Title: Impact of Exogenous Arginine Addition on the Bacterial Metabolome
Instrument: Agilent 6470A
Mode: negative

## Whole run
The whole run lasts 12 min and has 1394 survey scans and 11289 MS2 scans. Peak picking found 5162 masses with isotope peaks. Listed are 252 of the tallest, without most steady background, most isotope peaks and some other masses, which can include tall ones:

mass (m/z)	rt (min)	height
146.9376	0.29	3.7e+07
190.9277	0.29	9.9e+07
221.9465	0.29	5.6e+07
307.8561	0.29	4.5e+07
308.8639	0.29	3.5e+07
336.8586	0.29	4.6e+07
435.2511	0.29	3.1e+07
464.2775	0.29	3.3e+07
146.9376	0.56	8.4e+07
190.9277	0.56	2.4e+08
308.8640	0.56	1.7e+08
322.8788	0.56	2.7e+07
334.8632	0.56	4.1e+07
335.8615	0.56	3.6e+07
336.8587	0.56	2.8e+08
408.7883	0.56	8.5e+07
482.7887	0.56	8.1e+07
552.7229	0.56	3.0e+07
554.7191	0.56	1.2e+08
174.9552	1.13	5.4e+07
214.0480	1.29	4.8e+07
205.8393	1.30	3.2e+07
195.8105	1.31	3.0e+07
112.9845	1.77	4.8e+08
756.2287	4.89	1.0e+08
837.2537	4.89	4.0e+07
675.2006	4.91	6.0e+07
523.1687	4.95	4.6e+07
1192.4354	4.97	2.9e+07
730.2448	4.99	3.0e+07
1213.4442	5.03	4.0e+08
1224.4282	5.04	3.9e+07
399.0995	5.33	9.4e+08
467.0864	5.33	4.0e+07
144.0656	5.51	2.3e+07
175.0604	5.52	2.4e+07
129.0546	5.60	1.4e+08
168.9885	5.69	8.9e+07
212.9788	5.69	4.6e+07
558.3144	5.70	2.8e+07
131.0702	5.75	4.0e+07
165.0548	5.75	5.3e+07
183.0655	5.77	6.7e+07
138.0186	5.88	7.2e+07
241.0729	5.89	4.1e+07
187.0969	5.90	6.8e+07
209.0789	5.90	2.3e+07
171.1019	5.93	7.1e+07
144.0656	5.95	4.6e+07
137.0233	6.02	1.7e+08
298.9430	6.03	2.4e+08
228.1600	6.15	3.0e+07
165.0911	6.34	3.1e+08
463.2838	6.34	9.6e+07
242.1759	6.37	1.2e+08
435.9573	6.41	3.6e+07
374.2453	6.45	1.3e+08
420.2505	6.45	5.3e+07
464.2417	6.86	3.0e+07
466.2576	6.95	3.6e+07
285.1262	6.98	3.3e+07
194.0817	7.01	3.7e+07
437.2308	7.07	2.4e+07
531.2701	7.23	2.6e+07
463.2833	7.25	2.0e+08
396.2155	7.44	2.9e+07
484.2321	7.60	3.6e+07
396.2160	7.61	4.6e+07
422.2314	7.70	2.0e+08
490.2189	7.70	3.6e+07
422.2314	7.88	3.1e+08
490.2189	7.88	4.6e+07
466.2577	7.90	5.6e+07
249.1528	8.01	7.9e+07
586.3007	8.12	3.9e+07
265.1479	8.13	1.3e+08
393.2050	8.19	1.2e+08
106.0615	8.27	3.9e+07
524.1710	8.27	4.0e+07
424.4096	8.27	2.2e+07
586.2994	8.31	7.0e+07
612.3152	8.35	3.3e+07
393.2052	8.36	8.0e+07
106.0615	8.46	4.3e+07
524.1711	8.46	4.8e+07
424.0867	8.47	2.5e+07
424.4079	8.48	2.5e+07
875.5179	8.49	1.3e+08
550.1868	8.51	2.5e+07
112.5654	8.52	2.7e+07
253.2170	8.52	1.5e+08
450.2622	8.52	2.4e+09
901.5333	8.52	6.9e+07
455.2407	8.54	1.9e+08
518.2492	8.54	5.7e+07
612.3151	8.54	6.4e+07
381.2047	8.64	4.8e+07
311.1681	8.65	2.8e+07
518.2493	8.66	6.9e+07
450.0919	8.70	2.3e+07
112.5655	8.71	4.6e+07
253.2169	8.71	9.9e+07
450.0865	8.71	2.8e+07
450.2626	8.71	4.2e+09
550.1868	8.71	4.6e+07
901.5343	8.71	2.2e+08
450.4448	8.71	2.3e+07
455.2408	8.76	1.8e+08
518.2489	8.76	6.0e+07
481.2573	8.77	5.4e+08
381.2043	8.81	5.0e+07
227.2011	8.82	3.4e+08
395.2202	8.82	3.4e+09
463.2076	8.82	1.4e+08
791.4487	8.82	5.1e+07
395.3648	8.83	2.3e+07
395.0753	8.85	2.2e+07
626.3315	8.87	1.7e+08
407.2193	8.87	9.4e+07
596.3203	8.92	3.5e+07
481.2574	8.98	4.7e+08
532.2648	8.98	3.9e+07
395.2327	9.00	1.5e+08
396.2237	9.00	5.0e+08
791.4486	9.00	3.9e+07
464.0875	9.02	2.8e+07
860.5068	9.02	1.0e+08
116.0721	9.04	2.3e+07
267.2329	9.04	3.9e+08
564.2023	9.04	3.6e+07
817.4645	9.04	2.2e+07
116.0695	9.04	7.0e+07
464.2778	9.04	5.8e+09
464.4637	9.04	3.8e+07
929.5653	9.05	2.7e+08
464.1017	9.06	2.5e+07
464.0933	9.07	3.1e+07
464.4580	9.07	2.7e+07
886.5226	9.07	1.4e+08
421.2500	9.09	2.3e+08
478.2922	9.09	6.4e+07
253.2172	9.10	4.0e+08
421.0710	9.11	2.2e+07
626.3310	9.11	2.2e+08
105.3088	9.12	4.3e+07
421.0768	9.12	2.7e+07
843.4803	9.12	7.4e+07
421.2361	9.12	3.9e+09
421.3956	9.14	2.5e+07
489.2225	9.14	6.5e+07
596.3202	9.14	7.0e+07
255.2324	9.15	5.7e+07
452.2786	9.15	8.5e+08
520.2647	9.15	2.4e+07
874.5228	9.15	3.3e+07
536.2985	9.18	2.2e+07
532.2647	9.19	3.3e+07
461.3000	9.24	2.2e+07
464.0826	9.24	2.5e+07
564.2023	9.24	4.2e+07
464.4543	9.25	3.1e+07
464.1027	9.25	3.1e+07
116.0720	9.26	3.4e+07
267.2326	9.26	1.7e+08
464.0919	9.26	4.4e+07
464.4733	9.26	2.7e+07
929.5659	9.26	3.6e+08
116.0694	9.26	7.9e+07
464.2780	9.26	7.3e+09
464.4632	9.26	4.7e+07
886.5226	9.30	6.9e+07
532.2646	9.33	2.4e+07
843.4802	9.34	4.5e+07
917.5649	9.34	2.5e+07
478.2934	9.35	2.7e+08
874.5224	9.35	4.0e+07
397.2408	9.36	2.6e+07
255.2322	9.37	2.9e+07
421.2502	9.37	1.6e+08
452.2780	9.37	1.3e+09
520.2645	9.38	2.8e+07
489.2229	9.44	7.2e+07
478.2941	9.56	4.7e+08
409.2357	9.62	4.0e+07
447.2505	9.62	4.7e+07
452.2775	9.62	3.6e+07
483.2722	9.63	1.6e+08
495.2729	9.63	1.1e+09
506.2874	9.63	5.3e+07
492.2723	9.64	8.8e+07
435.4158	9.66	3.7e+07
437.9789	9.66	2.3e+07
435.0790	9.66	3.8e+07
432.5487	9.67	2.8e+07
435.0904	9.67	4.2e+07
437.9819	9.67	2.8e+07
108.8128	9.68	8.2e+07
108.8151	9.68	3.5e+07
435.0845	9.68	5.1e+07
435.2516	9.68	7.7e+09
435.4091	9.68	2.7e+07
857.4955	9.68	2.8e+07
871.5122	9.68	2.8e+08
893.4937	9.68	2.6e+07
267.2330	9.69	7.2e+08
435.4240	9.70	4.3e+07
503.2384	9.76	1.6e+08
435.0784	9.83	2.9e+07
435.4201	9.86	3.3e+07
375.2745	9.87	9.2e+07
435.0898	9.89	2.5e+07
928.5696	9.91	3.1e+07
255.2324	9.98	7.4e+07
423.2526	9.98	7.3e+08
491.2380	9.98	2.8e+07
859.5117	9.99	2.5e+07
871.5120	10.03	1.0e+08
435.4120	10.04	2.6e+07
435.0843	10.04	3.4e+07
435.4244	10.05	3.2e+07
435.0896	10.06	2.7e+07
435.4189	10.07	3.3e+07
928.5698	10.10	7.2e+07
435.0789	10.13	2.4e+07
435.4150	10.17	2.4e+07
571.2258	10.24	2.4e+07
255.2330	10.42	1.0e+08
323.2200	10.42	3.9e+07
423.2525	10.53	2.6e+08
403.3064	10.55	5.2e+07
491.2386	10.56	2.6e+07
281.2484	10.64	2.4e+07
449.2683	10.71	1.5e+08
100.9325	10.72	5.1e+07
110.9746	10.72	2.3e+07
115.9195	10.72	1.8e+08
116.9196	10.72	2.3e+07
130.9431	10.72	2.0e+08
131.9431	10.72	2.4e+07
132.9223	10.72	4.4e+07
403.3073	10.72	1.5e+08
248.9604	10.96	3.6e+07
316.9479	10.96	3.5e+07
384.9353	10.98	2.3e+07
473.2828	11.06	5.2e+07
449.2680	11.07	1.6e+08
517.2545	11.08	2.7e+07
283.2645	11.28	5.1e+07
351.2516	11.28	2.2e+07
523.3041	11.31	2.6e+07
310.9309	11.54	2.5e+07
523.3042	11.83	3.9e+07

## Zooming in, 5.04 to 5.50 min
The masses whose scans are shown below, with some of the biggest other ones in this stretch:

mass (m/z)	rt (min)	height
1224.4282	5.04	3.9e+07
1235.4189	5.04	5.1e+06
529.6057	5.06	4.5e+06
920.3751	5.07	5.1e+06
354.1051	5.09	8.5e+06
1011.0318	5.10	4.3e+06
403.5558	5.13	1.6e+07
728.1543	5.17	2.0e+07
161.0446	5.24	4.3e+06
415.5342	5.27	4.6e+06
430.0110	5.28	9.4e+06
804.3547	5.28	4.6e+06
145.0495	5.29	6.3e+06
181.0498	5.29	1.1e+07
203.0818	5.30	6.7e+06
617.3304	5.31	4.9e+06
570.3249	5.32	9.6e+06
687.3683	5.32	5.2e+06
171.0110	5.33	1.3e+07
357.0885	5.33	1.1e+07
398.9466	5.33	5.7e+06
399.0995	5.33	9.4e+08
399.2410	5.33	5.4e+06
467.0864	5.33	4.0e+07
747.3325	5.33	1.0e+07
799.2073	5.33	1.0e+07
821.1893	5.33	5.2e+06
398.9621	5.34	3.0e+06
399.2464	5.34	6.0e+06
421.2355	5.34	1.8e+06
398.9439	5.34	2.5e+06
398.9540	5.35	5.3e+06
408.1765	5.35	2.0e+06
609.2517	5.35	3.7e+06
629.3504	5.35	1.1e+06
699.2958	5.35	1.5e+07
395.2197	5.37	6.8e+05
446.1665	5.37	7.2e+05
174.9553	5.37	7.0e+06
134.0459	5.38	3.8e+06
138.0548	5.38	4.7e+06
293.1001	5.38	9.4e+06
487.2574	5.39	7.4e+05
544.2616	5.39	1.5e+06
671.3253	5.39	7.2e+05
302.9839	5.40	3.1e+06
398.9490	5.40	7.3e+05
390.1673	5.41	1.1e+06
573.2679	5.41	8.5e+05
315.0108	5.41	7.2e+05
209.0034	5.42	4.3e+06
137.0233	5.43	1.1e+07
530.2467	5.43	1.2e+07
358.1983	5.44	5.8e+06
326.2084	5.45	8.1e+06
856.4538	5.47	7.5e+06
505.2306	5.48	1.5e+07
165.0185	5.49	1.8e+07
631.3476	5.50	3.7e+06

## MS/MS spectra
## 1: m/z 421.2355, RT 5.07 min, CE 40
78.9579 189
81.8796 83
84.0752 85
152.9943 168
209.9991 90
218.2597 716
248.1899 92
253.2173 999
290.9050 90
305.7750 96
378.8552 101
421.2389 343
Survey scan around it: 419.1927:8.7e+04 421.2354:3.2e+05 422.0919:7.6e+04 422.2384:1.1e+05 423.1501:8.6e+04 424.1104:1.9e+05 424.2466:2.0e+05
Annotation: C20H38O7P-; most likely C20H39O7P as [M-H]-. No structure assigned. This scan alone may not settle the call.
Ranked candidates for C20H39O7P [M-H]-: CCCCCCC=CCCCCCCCC(=O)OCC(O)COP(=O)(O)OC (in silico) 16%; CCCCCCC=CCCCCCCCC(=O)OC(CO)COP(=O)(O)OC (in silico) 3%; none of these 81%
Fragment ions: m/z 78.9579 O3P-; m/z 152.9943 C3H6O5P-; m/z 253.2173 C16H29O2-

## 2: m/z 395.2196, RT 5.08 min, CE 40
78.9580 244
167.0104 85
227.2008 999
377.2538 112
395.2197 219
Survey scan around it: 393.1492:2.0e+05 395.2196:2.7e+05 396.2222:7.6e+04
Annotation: C18H36O7P-; most likely C18H37O7P as [M-H]-. No structure assigned.
Ranked candidates for C18H37O7P [M-H]-: (2-methoxy-3-phosphonooxypropyl) tetradecanoate, CCCCCCCCCCCCCC(=O)OCC(COP(=O)(O)O)OC 23%; CCCCCCCCCCCCCC(=O)OCC(O)COP(=O)(O)OC (in silico) 7%; none of these 70%
Fragment ions: m/z 78.9580 O3P-; m/z 167.0104 C4H8O5P-; m/z 227.2008 C14H27O2-; m/z 395.2197 C18H36O7P- precursor

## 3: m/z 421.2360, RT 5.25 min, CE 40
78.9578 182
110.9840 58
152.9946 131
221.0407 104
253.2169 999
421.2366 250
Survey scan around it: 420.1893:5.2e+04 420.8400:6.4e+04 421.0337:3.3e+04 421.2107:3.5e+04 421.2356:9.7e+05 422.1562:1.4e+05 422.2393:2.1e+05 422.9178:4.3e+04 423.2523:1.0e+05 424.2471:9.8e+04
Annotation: C20H38O7P-; most likely C20H39O7P as [M-H]-. No structure assigned.
Ranked candidates for C20H39O7P [M-H]-: CCCCCCC=CCCCCCCCC(=O)OCC(O)COP(=O)(O)OC (in silico) 17%; CCCCCCC=CCCCCCCCC(=O)OC(CO)COP(=O)(O)OC (in silico) 4%; none of these 79%
Fragment ions: m/z 78.9578 O3P-; m/z 110.9840 CH4O4P-; m/z 152.9946 C3H6O5P-; m/z 253.2169 C16H29O2-; m/z 421.2366 C20H38O7P- precursor

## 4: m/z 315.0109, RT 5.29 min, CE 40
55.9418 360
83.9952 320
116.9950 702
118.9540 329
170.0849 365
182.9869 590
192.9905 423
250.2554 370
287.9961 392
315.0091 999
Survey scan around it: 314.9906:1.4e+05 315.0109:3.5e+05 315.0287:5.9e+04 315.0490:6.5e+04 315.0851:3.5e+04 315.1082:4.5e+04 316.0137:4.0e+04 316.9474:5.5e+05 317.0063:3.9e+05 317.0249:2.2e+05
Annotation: Ion formula probably C8H6F7O5-. Another ion of the same compound would help confirm this.

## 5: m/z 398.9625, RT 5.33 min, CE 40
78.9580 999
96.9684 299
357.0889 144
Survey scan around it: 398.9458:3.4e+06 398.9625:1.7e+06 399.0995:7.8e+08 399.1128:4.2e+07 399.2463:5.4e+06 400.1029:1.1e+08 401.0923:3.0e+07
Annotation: Reads as inorganic or metal-containing ion. The spectrum may be mixed.

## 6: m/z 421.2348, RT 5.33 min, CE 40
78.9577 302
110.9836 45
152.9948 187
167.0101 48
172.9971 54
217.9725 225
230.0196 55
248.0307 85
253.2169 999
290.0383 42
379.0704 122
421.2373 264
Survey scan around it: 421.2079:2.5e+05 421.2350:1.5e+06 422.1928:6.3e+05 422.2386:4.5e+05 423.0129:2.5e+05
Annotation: C20H38O7P-; most likely C20H39O7P as [M-H]-. No structure assigned. Likely class: Glycerophospholipids.
Ranked candidates for C20H39O7P [M-H]-: CCCCCCC=CCCCCCCCC(=O)OCC(O)COP(=O)(O)OC (in silico) 17%; CCCCCCC=CCCCCCCCC(=O)OC(CO)COP(=O)(O)OC (in silico) 4%; none of these 79%
Fragment ions: m/z 78.9577 O3P-; m/z 110.9836 CH4O4P-; m/z 152.9948 C3H6O5P-; m/z 167.0101 C4H8O5P-; m/z 253.2169 C16H29O2-; m/z 421.2373 C20H38O7P- precursor

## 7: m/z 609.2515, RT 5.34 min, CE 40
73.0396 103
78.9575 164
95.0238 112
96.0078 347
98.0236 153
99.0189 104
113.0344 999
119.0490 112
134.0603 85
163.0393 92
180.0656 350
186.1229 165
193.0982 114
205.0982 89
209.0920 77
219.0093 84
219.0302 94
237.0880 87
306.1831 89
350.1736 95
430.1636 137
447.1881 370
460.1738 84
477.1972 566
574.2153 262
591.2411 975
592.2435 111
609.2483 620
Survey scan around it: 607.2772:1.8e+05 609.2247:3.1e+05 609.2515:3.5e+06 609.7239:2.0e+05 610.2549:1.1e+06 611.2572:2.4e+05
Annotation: Precursor loses H2O to 591.2411. Formula: undetermined. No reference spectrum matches.

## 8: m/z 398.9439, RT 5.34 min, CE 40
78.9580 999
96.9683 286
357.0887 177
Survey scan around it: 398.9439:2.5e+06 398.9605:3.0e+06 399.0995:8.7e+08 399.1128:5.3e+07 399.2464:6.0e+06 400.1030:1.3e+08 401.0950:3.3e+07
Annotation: Reads as inorganic or metal-containing ion. The spectrum may be mixed.

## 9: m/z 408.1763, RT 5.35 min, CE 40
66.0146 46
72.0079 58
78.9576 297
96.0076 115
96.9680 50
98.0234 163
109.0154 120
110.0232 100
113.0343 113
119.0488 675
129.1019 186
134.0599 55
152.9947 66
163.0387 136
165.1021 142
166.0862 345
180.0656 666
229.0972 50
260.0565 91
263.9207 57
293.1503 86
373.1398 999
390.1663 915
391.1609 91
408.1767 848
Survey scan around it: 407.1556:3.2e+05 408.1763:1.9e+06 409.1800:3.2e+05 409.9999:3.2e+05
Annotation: [M-H]- of C19H27N3O7; a weak lead is Asp-Ile-Tyr, CCC(C)C(NC(=O)C(N)CC(=O)O)C(=O)NC(Cc1ccc(O)cc1)C(=O)O or something close to it. Likely class: Polypeptides.
Ranked candidates for C19H27N3O7 [M-H]-: Asp-Ile-Tyr, CCC(C)C(NC(=O)C(N)CC(=O)O)C(=O)NC(Cc1ccc(O)cc1)C(=O)O 10%; Asp-Leu-Tyr, CC(C)CC(NC(=O)C(N)CC(=O)O)C(=O)NC(Cc1ccc(O)cc1)C(=O)O 6%; none of these 84%
Fragment ions: m/z 72.0079 C2H2NO2-; m/z 96.0076 C4H2NO2-; m/z 98.0234 C4H4NO2-; m/z 109.0154 C5H3NO2-•; m/z 110.0232 C5H4NO2-; m/z 113.0343 C4H5N2O2-; m/z 119.0488 C8H7O-; m/z 129.1019 C6H13N2O-; m/z 134.0599 C8H8NO-; m/z 163.0387 C9H7O3-; m/z 165.1021 C9H13N2O-; m/z 166.0862 C9H12NO2-; m/z 180.0656 C9H10NO3-; m/z 229.0972 C13H13N2O2-; m/z 260.0565 C13H10NO5-; m/z 293.1503 C15H21N2O4-; m/z 373.1398 C19H21N2O6- loss of H2O + NH3; m/z 390.1663 C19H24N3O6- loss of H2O; m/z 408.1767 C19H26N3O7- precursor

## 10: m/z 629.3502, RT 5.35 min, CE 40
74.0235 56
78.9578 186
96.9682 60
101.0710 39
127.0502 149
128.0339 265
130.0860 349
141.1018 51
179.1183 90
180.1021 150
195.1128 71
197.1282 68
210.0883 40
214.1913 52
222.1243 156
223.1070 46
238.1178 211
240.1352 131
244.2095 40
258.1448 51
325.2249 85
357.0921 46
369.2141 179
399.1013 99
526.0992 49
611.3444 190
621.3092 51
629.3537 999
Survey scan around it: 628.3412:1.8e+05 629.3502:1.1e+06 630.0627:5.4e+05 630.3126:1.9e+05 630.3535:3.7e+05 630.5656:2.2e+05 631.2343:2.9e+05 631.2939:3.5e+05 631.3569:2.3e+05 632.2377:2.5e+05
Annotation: Formula: undetermined. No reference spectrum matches.

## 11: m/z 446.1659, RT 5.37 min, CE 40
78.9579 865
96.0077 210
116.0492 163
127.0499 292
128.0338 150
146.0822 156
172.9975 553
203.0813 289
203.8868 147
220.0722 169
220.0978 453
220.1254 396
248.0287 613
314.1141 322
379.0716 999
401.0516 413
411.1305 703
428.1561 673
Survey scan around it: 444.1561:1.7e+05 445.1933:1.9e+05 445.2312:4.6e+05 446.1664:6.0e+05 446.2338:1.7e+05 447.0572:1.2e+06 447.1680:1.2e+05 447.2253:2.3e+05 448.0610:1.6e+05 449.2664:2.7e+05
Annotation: Formula: undetermined. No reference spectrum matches.

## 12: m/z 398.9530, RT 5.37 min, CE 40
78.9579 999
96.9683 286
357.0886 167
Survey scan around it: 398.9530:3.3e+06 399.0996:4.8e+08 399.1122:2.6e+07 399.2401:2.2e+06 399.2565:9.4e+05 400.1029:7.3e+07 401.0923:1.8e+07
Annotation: Reads as inorganic or metal-containing ion. The spectrum may be mixed.

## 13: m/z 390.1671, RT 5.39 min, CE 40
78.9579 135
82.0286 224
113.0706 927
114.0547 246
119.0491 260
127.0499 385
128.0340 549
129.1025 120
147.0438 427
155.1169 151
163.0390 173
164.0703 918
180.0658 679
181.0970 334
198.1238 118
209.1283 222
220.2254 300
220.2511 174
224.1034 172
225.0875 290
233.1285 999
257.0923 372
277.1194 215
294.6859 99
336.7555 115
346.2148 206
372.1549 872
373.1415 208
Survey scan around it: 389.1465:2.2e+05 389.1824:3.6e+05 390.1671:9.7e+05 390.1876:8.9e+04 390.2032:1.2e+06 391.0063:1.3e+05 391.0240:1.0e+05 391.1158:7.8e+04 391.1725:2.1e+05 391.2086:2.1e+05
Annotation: Ion formula probably C19H24N3O6-. The spectrum may be mixed.
Ranked candidates for C19H25N3O6 [M-H]-: Pro-Glu-Phe, O=C(O)CCC(NC(=O)C1CCCN1)C(=O)NC(Cc1ccccc1)C(=O)O 18%; Phe-Glu-Pro, NC(Cc1ccccc1)C(=O)NC(CCC(=O)O)C(=O)N1CCCC1C(=O)O 6%; Glu-Phe-Pro, NC(CCC(=O)O)C(=O)NC(Cc1ccccc1)C(=O)N1CCCC1C(=O)O 4%; none of these 72%
Fragment ions: m/z 82.0286 C4H4NO-; m/z 113.0706 C5H9N2O-; m/z 114.0547 C5H8NO2-; m/z 119.0491 C8H7O-; m/z 127.0499 C5H7N2O2-; m/z 128.0340 C5H6NO3-; m/z 129.1025 C6H13N2O-; m/z 147.0438 C9H7O2-; m/z 163.0390 C9H7O3-; m/z 164.0703 C9H10NO2-; m/z 180.0658 C9H10NO3-; m/z 181.0970 C9H13N2O2-; m/z 198.1238 C9H16N3O2-; m/z 209.1283 C11H17N2O2-; m/z 224.1034 C10H14N3O3-; m/z 225.0875 C10H13N2O4-; m/z 233.1285 C13H17N2O2-; m/z 257.0923 C14H13N2O3-; m/z 277.1194 C14H17N2O4-; m/z 372.1549 C19H22N3O5- loss of H2O

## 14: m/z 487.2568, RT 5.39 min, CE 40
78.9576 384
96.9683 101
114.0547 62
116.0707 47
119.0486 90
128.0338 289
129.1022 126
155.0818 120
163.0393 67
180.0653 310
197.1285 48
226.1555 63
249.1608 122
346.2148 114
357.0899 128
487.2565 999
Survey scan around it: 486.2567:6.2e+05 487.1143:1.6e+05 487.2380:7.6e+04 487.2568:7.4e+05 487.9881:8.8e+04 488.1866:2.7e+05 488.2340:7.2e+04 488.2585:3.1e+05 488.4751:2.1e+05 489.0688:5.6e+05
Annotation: Ion formula probably C21H36N5O8-. The selected precursor is its M+1 isotope peak.

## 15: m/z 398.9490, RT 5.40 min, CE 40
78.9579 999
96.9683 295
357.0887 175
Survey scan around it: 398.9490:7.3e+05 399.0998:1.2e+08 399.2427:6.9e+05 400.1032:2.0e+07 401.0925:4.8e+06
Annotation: Reads as inorganic or metal-containing ion. The spectrum may be mixed.

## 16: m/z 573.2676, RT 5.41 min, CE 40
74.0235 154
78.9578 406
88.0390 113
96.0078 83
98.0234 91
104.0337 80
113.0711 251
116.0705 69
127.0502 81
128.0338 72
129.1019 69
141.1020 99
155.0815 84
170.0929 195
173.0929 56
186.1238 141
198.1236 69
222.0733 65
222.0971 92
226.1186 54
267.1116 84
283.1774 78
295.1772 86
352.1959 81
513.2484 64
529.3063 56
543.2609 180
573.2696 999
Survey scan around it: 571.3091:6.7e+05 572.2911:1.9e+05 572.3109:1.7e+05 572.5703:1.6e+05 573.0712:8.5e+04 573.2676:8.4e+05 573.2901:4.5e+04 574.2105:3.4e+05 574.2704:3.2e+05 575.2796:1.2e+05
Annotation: Formula: undetermined. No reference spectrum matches.

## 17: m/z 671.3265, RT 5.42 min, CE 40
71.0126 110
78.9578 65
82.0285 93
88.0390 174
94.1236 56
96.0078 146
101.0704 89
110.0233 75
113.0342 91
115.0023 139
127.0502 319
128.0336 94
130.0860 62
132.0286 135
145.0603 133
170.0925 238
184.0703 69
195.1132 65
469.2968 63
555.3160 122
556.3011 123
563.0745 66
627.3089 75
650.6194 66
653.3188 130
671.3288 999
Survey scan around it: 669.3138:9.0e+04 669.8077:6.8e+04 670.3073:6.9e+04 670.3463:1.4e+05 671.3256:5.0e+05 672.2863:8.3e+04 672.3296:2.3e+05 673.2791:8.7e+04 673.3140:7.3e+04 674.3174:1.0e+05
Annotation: Formula: undetermined. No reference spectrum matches.

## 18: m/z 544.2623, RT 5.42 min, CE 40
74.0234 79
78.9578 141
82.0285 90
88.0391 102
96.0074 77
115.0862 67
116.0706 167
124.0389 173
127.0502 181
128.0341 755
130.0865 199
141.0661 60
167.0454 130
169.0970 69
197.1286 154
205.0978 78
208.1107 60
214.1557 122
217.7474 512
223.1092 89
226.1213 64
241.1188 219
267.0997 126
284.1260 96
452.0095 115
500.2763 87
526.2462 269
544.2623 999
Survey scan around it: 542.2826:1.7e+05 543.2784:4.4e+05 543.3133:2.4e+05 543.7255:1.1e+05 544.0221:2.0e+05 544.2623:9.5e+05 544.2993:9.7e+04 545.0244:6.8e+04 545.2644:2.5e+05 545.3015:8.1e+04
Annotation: Formula: undetermined. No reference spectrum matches.

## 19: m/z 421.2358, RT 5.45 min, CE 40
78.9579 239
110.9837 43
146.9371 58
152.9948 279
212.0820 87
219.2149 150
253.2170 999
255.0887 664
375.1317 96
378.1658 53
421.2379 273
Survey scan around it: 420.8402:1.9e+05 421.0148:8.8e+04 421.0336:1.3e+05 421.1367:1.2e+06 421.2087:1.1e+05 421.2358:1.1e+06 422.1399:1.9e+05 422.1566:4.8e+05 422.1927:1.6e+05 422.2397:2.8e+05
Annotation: C20H38O7P-; most likely C20H39O7P as [M-H]-. No structure assigned.
Ranked candidates for C20H39O7P [M-H]-: CCCCCCC=CCCCCCCCC(=O)OCC(O)COP(=O)(O)OC (in silico) 7%; none of these 93%
Fragment ions: m/z 78.9579 O3P-; m/z 110.9837 CH4O4P-; m/z 152.9948 C3H6O5P-; m/z 253.2170 C16H29O2-; m/z 421.2379 C20H38O7P- precursor

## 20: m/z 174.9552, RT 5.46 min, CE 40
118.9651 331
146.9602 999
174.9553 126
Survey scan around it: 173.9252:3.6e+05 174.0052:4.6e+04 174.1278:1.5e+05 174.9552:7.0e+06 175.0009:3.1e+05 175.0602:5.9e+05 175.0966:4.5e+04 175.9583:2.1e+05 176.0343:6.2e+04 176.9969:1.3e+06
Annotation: Likely calcium adduct ion: CaC3H3O6-.

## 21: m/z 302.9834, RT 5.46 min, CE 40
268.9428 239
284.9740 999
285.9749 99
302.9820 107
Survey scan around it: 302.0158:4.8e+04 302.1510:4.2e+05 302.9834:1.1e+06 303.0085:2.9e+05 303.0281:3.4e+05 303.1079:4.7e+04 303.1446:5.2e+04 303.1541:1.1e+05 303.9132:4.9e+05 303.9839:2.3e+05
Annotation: Reads as inorganic or metal-containing ion.

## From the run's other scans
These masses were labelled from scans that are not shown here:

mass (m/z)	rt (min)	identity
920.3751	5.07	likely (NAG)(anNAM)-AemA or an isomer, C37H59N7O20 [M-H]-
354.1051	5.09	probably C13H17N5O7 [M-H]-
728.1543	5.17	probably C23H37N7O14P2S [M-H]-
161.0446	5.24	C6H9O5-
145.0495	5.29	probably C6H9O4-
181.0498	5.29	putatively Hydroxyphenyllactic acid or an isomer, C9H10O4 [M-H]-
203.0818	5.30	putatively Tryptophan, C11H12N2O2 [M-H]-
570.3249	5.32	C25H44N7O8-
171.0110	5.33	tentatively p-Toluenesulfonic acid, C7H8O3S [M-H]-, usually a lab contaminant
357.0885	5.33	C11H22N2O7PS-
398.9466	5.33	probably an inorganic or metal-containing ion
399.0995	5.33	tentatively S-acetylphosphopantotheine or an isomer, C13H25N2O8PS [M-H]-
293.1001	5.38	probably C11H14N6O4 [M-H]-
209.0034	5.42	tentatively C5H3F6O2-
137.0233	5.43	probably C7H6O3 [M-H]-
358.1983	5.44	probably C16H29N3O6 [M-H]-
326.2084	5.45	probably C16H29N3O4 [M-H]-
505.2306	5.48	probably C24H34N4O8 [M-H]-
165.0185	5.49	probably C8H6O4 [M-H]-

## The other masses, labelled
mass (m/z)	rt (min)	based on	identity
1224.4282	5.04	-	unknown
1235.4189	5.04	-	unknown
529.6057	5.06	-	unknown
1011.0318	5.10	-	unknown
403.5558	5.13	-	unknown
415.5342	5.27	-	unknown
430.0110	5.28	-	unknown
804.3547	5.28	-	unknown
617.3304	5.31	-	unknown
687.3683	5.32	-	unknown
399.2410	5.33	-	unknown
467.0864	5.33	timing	probably [M-H+HCOONa]- of the molecule that gives 399.0995 (tentatively S-acetylphosphopantotheine or an isomer)
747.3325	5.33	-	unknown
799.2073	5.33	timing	probably [2M-H]- of the molecule that gives 399.0995 (tentatively S-acetylphosphopantotheine or an isomer)
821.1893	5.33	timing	probably [2M+Na-2H]- of the molecule that gives 399.0995 (tentatively S-acetylphosphopantotheine or an isomer)
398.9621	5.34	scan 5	probably an inorganic or metal-containing ion
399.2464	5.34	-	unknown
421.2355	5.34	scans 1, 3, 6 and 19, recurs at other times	probably C20H39O7P [M-H]- (perhaps background, or a peak's tail)
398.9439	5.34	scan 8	probably an inorganic or metal-containing ion
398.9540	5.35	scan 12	probably an inorganic or metal-containing ion
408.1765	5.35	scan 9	tentatively Asp-Ile-Tyr or an isomer, C19H27N3O7 [M-H]-
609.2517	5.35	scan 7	unknown
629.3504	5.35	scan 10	unknown
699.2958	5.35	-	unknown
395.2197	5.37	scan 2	probably C18H37O7P [M-H]-
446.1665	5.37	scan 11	unknown
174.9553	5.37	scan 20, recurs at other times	probably a calcium adduct ion (perhaps background, or a peak's tail)
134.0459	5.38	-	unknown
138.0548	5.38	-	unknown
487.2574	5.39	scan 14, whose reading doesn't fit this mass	unknown
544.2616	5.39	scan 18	unknown
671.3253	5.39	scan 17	unknown
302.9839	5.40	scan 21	probably an inorganic or metal-containing ion
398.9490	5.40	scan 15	probably an inorganic or metal-containing ion
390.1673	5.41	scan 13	tentatively C19H24N3O6- (the spectrum may be mixed)
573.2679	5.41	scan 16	unknown
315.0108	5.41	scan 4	tentatively C8H6F7O5-
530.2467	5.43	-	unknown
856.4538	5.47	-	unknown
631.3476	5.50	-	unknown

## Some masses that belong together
- At 5.33 min, 4 masses probably come from one molecule, tentatively S-acetylphosphopantotheine or an isomer (C13H25N2O8PS): 399.0995 [M-H]-, 467.0864 [M-H+HCOONa]-, 799.2073 [2M-H]- and 821.1893 [2M+Na-2H]-.